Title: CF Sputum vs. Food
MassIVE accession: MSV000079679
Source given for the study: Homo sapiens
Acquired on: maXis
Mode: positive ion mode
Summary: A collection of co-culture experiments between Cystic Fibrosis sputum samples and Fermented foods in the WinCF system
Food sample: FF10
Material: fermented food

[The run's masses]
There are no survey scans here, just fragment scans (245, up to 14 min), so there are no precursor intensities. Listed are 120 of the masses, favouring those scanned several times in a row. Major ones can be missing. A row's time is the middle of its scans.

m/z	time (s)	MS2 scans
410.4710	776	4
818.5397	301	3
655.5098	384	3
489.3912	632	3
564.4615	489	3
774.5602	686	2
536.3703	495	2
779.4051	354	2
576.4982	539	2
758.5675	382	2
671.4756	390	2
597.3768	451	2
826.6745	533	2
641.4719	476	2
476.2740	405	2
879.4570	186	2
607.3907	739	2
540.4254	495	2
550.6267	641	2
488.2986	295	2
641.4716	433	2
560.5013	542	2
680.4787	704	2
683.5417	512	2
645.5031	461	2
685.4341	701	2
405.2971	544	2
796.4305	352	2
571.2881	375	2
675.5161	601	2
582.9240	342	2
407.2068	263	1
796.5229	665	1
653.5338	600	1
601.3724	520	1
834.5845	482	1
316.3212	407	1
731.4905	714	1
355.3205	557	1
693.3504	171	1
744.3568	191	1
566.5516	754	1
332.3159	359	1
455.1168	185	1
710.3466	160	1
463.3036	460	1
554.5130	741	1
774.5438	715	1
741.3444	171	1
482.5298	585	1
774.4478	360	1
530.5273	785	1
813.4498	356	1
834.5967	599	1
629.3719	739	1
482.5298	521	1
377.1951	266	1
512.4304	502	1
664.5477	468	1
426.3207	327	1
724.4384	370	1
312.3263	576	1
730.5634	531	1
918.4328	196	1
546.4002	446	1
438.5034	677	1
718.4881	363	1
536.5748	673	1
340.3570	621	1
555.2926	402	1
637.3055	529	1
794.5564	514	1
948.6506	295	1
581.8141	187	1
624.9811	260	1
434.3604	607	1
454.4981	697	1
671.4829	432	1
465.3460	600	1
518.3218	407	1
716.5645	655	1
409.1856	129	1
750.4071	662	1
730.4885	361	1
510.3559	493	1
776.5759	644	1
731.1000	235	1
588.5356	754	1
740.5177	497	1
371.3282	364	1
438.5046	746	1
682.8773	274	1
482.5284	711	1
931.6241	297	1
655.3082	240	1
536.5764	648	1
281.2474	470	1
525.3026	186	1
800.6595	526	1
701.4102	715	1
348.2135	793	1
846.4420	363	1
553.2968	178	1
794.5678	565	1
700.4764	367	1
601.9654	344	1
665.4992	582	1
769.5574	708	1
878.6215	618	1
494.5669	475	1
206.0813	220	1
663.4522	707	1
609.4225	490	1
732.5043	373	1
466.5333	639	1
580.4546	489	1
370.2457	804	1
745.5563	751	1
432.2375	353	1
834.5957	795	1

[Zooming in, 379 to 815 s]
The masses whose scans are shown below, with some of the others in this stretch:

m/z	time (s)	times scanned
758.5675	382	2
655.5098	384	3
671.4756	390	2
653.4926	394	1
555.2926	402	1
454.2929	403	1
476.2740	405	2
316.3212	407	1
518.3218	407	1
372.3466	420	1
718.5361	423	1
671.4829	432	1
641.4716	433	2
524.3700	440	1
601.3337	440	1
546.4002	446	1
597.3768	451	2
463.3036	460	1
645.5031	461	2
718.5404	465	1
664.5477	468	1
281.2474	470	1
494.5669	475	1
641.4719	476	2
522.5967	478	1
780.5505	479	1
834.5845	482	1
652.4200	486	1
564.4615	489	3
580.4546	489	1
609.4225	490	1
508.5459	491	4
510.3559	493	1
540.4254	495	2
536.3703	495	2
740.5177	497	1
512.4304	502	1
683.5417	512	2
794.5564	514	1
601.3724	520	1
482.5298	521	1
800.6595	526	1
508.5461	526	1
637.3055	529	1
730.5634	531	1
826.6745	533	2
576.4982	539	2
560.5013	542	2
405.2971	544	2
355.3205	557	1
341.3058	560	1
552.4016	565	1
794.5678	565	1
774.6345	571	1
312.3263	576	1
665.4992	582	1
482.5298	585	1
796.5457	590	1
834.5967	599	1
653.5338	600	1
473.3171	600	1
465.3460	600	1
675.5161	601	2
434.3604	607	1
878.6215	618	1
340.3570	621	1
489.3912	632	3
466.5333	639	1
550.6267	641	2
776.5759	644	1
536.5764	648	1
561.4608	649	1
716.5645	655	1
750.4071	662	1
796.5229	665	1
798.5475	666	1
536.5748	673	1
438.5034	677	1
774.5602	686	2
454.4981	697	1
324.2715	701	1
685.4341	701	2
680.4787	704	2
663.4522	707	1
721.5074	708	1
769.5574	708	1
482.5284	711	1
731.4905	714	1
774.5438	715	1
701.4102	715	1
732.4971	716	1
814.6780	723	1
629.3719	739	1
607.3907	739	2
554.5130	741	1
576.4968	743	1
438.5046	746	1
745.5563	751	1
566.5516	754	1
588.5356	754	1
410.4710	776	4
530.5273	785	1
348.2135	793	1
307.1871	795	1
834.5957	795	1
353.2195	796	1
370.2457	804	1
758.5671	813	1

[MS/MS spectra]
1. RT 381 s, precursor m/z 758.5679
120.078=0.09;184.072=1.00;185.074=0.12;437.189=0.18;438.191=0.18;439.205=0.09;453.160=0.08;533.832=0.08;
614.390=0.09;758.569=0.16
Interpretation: PC 34:2, C42H80NO8P, [M+H]+; phosphatidylcholine by its class-specific fragments. Only the total of carbons and double bonds is known.

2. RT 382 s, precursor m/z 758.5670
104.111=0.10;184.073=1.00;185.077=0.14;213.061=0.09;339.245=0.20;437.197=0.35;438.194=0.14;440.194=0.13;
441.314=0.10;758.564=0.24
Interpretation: PC 34:2, C42H80NO8P, [M+H]+; phosphatidylcholine by its class-specific fragments.
Fragment ions:
758.564: precursor
441.314: C25H46O4P+

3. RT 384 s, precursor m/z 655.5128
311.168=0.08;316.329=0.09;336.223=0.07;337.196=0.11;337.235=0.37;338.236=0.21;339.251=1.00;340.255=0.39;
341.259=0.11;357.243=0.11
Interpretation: Ion formula probably C36H72NaO8+. This scan alone may not settle the call. Confidence 0.80.
Fragment ions:
339.251: C18H36NaO4+
337.235: C18H34NaO4+

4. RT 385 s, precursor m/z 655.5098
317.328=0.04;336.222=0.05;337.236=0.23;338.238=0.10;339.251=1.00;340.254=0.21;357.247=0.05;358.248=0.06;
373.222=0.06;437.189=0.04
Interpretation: Ion formula probably C36H72NaO8+. This scan alone may not settle the call. Confidence 0.57.
Fragment ions:
373.222: C17H34NaO7+
339.251: C18H36NaO4+
337.236: C18H34NaO4+

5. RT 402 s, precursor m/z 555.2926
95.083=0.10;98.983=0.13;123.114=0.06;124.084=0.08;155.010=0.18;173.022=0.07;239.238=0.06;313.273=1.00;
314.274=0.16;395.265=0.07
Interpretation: Ion formula probably C30H44NaO8+. Confidence 0.57.
Fragment ions:
395.265: C19H39O8+ (C11H5Na lost)
313.273: C19H37O3+
239.238: C16H31O+
173.022: C8H6NaO3+

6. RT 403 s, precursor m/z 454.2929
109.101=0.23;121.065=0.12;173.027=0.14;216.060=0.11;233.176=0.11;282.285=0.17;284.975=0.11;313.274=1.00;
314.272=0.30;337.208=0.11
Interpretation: [M+H]+ of LPE 16:0, C21H44NO7P (rule-based lipid annotation). Branching and the place of the chain on the backbone are not determined.
Fragment ions:
313.274: C19H37O3+ (C2H8NO4P lost)
233.176: C12H25O4+
121.065: C8H9O+
109.101: C8H13+

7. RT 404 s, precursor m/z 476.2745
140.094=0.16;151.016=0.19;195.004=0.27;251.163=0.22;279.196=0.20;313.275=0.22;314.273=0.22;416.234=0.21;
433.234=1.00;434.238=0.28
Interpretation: Elutes with scan 6, and together they fit one molecule, C21H44NO7P, as [M+H]+ there and [M+Na]+ here. That would make the ion C21H44NNaO7P+.
Fragment ions:
433.234: C19H39NaO7P+ (C2H5N lost)
313.275: C19H37O3+ (C2H7NNaO4P lost)
195.004: C3H9NaO6P+

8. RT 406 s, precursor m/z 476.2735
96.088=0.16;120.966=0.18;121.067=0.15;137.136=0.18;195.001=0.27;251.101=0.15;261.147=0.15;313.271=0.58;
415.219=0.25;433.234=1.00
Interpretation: Appears at about the same time as scan 6, and together they fit one molecule, C21H44NO7P, as [M+H]+ there and [M+Na]+ here. Tentatively the lipid LPE 16:0 (C21H44NO7P, [M+Na]+).

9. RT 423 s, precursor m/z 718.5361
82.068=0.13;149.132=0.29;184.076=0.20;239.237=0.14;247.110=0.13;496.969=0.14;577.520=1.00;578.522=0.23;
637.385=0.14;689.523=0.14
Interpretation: Ion formula probably C39H77NO8P+.

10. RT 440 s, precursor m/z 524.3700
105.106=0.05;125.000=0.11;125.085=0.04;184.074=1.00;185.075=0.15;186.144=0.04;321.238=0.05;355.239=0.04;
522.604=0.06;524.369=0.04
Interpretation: Ion formula C26H55NO7P+; adduct and structure open. Confidence 1.00. Class: Glycerophospholipids.
Fragment ions:
524.369: precursor
125.000: C2H6O4P+

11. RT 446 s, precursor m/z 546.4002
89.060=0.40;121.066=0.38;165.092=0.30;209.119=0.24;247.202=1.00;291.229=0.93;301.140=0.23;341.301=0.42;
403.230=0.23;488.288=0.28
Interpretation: Ion formula probably C29H56NO8+. Much of the strong signal is not assigned to this ion.

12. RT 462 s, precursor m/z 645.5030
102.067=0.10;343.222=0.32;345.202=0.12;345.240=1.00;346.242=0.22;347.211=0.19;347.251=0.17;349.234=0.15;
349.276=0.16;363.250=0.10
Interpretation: Formula: undetermined. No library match.

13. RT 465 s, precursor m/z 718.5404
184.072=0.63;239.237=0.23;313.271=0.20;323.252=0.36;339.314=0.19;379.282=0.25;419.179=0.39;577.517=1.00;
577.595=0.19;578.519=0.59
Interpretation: Ion formula C39H77NO8P+; adduct and structure open. Confidence 0.95.
Fragment ions:
577.517: C37H69O4+ (C2H8NO4P lost)
239.237: C16H31O+

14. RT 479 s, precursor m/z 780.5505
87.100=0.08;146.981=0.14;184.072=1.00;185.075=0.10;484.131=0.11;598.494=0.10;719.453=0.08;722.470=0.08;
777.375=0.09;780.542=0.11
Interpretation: Tentatively the lipid PC 36:5 (C44H78NO8P, [M+H]+). Confidence 0.57.
Fragment ions:
598.494: C35H69NO4P+ (C9H10O4 lost)

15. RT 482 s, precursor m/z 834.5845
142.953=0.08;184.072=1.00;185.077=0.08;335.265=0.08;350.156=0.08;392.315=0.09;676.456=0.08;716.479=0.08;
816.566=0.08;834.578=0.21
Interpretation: Ion formula probably C44H85NO11P+. Confidence 0.59.
Fragment ions:
834.578: precursor
676.456: C35H67NO9P+ (C9H18O2 lost)
392.315: C24H42NO3+
350.156: C11H29NO9P+
142.953: C4O4P+

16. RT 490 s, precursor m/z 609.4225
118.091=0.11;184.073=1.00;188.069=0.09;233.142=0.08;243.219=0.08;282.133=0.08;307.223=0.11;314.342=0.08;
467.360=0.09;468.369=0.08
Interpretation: Tentatively the lipid PC 22:1 (C30H58NO8P, [M+NH4]+). This scan alone may not settle the call. Confidence 0.68.
Fragment ions:
468.369: C27H50NO5+
314.342: C20H44NO+
307.223: C14H31N2O5+
282.133: C14H20NO5+
188.069: C4H15NO5P+

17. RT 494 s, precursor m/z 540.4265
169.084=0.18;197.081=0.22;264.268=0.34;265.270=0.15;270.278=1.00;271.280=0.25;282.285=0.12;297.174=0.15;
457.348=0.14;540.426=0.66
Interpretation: Ion formula probably C31H58NO6+. Confidence 0.58.
Fragment ions:
540.426: precursor
270.278: C17H36NO+
264.268: C18H34N+
197.081: C10H13O4+

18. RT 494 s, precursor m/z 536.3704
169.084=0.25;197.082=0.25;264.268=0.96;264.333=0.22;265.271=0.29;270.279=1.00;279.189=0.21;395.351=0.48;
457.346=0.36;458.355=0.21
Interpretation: LPE 22:1, C27H54NO7P, [M+H]+; lysophosphatidylethanolamine by its class-specific fragments.
Fragment ions:
457.346: C26H50O4P+ (CH5NO3 lost)
270.279: C17H36NO+
264.268: C18H34N+
197.082: C10H13O4+

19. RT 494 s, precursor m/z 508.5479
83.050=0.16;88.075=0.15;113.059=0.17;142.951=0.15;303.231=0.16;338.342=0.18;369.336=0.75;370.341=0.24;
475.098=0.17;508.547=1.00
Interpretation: Small ions: 88.075 C4H10NO+. Formula: undetermined. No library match.

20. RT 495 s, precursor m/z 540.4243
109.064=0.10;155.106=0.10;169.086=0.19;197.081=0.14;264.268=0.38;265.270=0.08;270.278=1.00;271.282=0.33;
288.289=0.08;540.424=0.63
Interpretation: Ion formula probably C31H58NO6+. This scan alone may not settle the call. Confidence 0.80.
Fragment ions:
540.424: precursor
288.289: C17H38NO2+
270.278: C17H36NO+
264.268: C18H34N+
197.081: C10H13O4+
169.086: C9H13O3+

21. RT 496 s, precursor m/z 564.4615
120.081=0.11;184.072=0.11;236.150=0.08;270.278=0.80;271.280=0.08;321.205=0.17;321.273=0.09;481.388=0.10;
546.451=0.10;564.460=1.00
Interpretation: Precursor loses H2O to 546.451. Small ions: 120.081 C8H10N+. Formula: undetermined. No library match.

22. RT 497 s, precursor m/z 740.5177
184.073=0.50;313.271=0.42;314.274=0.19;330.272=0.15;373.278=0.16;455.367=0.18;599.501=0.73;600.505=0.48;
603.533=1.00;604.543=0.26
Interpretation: Precursor loses C2H8NO4P to 599.501. Formula: undetermined. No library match.

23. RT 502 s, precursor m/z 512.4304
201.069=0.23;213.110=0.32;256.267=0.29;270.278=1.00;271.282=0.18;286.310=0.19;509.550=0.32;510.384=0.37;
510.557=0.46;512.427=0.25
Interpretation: Formula: undetermined. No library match.

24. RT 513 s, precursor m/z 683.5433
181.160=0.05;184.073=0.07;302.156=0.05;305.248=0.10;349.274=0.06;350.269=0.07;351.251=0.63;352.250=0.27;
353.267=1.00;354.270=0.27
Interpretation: Ion formula probably C38H76NaO8+. This scan alone may not settle the call. Confidence 0.90.
Fragment ions:
353.267: C19H38NaO4+
351.251: C19H36NaO4+
349.274: C22H37O3+
305.248: C20H33O2+

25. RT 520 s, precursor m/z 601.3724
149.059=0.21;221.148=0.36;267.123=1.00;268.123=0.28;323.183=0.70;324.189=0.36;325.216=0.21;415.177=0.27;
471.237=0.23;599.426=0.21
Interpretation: Ion formula probably C35H53O8+. This scan alone may not settle the call.

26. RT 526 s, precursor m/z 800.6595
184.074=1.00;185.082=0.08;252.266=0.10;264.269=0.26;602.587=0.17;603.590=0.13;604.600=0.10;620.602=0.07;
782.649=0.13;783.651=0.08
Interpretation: Precursor loses H2O to 782.649. Formula: undetermined. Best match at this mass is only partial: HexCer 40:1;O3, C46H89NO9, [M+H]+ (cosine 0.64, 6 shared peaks).

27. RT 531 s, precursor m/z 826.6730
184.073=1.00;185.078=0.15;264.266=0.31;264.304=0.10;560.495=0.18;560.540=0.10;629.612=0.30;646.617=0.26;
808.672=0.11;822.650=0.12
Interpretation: [M+H]+ of PC O-40:3, C48H92NO7P (rule-based lipid annotation). Only the total of carbons and double bonds is known.
Fragment ions:
629.612: C42H79NO2+•
560.540: C37H70NO2+

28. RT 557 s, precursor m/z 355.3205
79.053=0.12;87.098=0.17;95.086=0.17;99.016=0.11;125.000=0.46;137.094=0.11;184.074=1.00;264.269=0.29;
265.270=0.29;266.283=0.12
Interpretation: Small ions: 95.086 C7H11+. Formula: undetermined. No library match.

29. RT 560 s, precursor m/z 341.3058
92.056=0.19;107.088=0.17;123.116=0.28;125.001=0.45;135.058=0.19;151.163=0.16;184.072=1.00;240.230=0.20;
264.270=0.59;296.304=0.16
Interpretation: Formula: undetermined. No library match.

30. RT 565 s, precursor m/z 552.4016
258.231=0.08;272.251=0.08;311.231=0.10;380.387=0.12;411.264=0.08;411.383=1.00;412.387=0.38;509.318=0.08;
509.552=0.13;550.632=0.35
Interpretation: Lipid: LPE 23:0 (C28H58NO7P, [M+H]+). The spectrum gives chain length, not branching or attachment site.
Fragment ions:
411.383: C26H51O3+ (C2H8NO4P lost)
380.387: C25H50NO+ (C3H9O6P lost)

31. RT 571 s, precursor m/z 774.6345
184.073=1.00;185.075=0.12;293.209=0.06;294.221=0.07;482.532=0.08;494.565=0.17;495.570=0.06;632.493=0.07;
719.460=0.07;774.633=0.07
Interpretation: ether phosphatidylcholine; PC O-36:1; C44H88NO7P; [M+H]+. Only the total of carbons and double bonds is known.
Fragment ions:
774.633: precursor
494.565: C34H72N+
482.532: C32H68NO+

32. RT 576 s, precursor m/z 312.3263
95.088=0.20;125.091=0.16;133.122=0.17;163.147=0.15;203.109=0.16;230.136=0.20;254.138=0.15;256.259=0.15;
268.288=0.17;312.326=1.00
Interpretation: Ion formula probably C20H42NO+. Much of the strong signal is not assigned to this ion.

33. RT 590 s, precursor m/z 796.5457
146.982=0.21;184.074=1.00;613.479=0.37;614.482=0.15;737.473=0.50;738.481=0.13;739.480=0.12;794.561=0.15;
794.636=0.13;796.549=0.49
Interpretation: Ion formula probably C42H80NNaO9P+. Confidence 0.81.
Fragment ions:
796.549: precursor
739.480: C38H71NNaO9P+•
738.481: C39H72NaO9P+•
737.473: C39H71NaO9P+ (C3H9N lost)
146.982: C2H5NaO4P+

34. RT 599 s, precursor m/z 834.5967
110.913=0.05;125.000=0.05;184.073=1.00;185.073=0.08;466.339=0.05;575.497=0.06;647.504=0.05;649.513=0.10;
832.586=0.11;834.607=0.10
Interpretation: Probably PC 40:6, C48H84NO8P, as [M+H]+. Confidence 0.74.
Fragment ions:
834.607: precursor
125.000: C2H6O4P+

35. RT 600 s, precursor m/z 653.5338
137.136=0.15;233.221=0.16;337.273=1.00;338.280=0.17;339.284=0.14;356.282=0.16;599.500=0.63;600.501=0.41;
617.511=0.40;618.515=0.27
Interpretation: Ion formula probably C39H73O7+. This scan alone may not settle the call.

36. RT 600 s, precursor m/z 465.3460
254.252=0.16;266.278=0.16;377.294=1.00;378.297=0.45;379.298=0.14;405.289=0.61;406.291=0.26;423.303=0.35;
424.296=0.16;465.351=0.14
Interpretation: Formula: undetermined. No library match.

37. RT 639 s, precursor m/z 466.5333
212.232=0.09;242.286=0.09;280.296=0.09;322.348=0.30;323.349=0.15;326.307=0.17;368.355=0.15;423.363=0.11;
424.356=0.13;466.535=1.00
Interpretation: Formula: undetermined. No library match.

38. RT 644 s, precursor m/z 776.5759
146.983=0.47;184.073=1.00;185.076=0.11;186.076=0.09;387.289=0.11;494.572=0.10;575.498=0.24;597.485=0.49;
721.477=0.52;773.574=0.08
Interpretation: Ion C42H83NO9P+, likely [M+H]+ of C42H82NO9P; structure open. Confidence 0.77. Class: Glycerophospholipids. This scan alone may not settle the call.
Fragment ions:
597.485: C32H70O7P+ (C10H13NO2 lost)
387.289: C25H39O3+

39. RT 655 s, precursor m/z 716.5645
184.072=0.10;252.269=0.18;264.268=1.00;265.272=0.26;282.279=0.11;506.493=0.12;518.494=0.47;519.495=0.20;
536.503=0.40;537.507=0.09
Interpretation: [M+H]+ of C40H77NO9. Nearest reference: HexCer 34:1;O3; the fit is partial. Sum composition; the individual chains are not resolved.
Fragment ions:
536.503: C34H66NO3+ (C6H12O6 lost)
506.493: C33H64NO2+
282.279: C18H36NO+
264.268: C18H34N+
252.269: C17H34N+

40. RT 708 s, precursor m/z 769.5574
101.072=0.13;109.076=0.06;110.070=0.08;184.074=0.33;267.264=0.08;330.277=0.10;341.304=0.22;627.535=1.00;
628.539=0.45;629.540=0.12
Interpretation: Small ions: 109.076 C6H9N2+, 101.072 C4H9N2O+. Formula: undetermined. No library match.

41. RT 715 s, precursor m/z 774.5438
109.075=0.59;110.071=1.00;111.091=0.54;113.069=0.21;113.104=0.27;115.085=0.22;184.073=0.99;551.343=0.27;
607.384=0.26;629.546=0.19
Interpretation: Ion formula probably C45H77NO7P+. Much of the strong signal is not assigned to this ion.

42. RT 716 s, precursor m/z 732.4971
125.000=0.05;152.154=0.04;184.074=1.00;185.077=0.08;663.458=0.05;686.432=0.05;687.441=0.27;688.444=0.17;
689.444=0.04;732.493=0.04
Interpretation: [M+H]+ of PC O-34:8, C42H70NO7P (rule-based lipid annotation). Only the total of carbons and double bonds is known.
Fragment ions:
732.493: precursor
688.444: C40H65O7P+•
687.441: C40H64O7P+ (C2H7N lost)
125.000: C2H6O4P+

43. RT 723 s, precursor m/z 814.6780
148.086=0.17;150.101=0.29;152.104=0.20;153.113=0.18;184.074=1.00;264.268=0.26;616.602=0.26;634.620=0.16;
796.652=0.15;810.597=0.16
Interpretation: Small ions: 153.113 C7H13N4+. Formula: undetermined. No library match.

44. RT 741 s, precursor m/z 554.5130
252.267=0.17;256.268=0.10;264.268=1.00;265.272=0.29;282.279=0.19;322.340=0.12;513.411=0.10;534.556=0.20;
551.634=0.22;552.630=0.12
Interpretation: Probably Cer 34:1;O3, C34H67NO4, as [M+H]+.

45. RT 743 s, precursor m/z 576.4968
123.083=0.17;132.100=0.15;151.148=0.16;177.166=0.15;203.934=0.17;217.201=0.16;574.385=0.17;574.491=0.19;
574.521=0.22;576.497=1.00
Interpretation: Elutes with scan 44, and together they fit one molecule, C34H67NO4, as [M+H]+ there and [M+Na]+ here. The ion is then C34H67NNaO4+.

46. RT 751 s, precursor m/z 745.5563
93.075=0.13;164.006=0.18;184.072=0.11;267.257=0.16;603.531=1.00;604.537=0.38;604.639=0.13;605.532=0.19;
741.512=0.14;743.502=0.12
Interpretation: Formula: undetermined. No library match.

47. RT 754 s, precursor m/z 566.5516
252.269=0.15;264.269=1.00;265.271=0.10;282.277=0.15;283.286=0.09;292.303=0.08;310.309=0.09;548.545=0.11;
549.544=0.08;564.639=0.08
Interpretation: [M+H]+ of Cer 18:1;O2/18:0, C36H71NO3 (rule-based lipid annotation). Double-bond positions are not determined.
Fragment ions:
264.269: C18H34N+
252.269: C17H34N+

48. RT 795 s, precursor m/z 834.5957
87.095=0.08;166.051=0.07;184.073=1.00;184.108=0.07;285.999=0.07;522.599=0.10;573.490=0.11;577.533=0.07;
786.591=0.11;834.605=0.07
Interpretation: Probably PC 40:6, C48H84NO8P, as [M+H]+. This scan alone may not settle the call. Confidence 0.82.
Fragment ions:
573.490: C37H65O4+
522.599: C36H76N+

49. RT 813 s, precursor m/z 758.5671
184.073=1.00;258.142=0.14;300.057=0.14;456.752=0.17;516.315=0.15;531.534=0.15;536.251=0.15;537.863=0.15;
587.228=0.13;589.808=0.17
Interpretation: phosphatidylcholine; PC 34:2; C42H80NO8P; [M+H]+.

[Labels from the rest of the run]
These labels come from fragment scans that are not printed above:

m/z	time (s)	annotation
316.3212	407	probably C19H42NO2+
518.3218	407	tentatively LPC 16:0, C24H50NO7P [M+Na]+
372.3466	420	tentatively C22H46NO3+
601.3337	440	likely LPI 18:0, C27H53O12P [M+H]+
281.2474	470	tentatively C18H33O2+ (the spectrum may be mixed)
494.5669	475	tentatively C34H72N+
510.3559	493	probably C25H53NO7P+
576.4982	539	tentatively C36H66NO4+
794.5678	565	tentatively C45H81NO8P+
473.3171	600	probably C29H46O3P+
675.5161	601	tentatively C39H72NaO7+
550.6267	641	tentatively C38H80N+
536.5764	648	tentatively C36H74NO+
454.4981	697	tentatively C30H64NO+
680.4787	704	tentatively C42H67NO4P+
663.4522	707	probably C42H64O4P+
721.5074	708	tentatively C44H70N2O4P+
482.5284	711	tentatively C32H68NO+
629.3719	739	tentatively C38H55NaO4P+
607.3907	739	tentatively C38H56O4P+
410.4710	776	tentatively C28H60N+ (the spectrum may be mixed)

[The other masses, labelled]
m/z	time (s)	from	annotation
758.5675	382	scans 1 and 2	PC 34:2, C42H80NO8P [M+H]+
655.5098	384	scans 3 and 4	tentatively C36H72NaO8+
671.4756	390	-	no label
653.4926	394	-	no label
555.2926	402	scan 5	tentatively C30H44NaO8+
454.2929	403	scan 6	LPE 16:0, C21H44NO7P [M+H]+
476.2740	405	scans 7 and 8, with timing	probably [M+Na]+ of the molecule that gives 454.2929 (LPE 16:0)
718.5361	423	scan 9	tentatively C39H77NO8P+
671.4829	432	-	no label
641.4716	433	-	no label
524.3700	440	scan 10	C26H55NO7P+
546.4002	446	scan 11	tentatively C29H56NO8+ (the spectrum may be mixed)
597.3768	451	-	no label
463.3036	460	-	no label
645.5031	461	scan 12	no label
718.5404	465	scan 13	C39H77NO8P+
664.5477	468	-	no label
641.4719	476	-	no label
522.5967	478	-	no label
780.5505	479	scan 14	tentatively PC 36:5, C44H78NO8P [M+H]+
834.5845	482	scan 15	tentatively C44H85NO11P+
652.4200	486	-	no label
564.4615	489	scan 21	no label
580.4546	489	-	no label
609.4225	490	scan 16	tentatively PC 22:1, C30H58NO8P [M+NH4]+
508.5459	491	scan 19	no label
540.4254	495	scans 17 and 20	tentatively C31H58NO6+
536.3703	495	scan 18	LPE 22:1, C27H54NO7P [M+H]+
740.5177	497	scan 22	no label
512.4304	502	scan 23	no label
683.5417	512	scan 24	tentatively C38H76NaO8+
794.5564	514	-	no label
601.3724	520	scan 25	tentatively C35H53O8+
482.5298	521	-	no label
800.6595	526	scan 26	no label
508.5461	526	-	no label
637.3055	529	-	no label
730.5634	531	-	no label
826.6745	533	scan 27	PC O-40:3, C48H92NO7P [M+H]+
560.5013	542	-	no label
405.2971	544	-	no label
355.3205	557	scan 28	no label
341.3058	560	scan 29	no label
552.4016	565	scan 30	LPE 23:0, C28H58NO7P [M+H]+
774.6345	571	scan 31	PC O-36:1, C44H88NO7P [M+H]+
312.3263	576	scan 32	tentatively C20H42NO+ (the spectrum may be mixed)
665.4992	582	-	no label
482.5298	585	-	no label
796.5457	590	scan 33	tentatively C42H80NNaO9P+
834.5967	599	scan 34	likely PC 40:6, C48H84NO8P [M+H]+
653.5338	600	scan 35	tentatively C39H73O7+
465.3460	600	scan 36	no label
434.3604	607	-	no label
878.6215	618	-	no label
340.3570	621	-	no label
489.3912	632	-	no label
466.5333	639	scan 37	no label
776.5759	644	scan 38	probably C42H82NO9P [M+H]+
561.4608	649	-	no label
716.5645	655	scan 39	tentatively HexCer 34:1;O3 or an isomer, C40H77NO9 [M+H]+
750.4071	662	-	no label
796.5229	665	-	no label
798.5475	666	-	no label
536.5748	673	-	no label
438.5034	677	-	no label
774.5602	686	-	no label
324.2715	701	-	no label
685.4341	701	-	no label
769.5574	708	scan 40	no label
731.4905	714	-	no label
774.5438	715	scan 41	tentatively C45H77NO7P+ (the spectrum may be mixed)
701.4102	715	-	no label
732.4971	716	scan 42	PC O-34:8, C42H70NO7P [M+H]+
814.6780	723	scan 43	no label
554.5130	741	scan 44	likely Cer 34:1;O3, C34H67NO4 [M+H]+
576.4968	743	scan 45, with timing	probably [M+Na]+ of the molecule that gives 554.5130 (likely Cer 34:1;O3)
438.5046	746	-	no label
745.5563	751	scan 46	no label
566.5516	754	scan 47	Cer 18:1;O2/18:0, C36H71NO3 [M+H]+
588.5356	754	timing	probably [M+Na]+ of the molecule that gives 566.5516 (Cer 18:1;O2/18:0)
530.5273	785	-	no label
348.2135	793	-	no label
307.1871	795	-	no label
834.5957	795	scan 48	likely PC 40:6, C48H84NO8P [M+H]+
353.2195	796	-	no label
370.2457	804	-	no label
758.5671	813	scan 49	PC 34:2, C42H80NO8P [M+H]+

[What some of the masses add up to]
- At 403 s, 2 masses probably come from one molecule, LPE 16:0 (C21H44NO7P): 454.2929 [M+H]+ and 476.2740 [M+Na]+.
- At 741 s, 2 masses probably come from one molecule, likely Cer 34:1;O3 (C34H67NO4): 554.5130 [M+H]+ and 576.4968 [M+Na]+.
- At 754 s, 2 masses probably come from one molecule, Cer 18:1;O2/18:0 (C36H71NO3): 566.5516 [M+H]+ and 588.5356 [M+Na]+.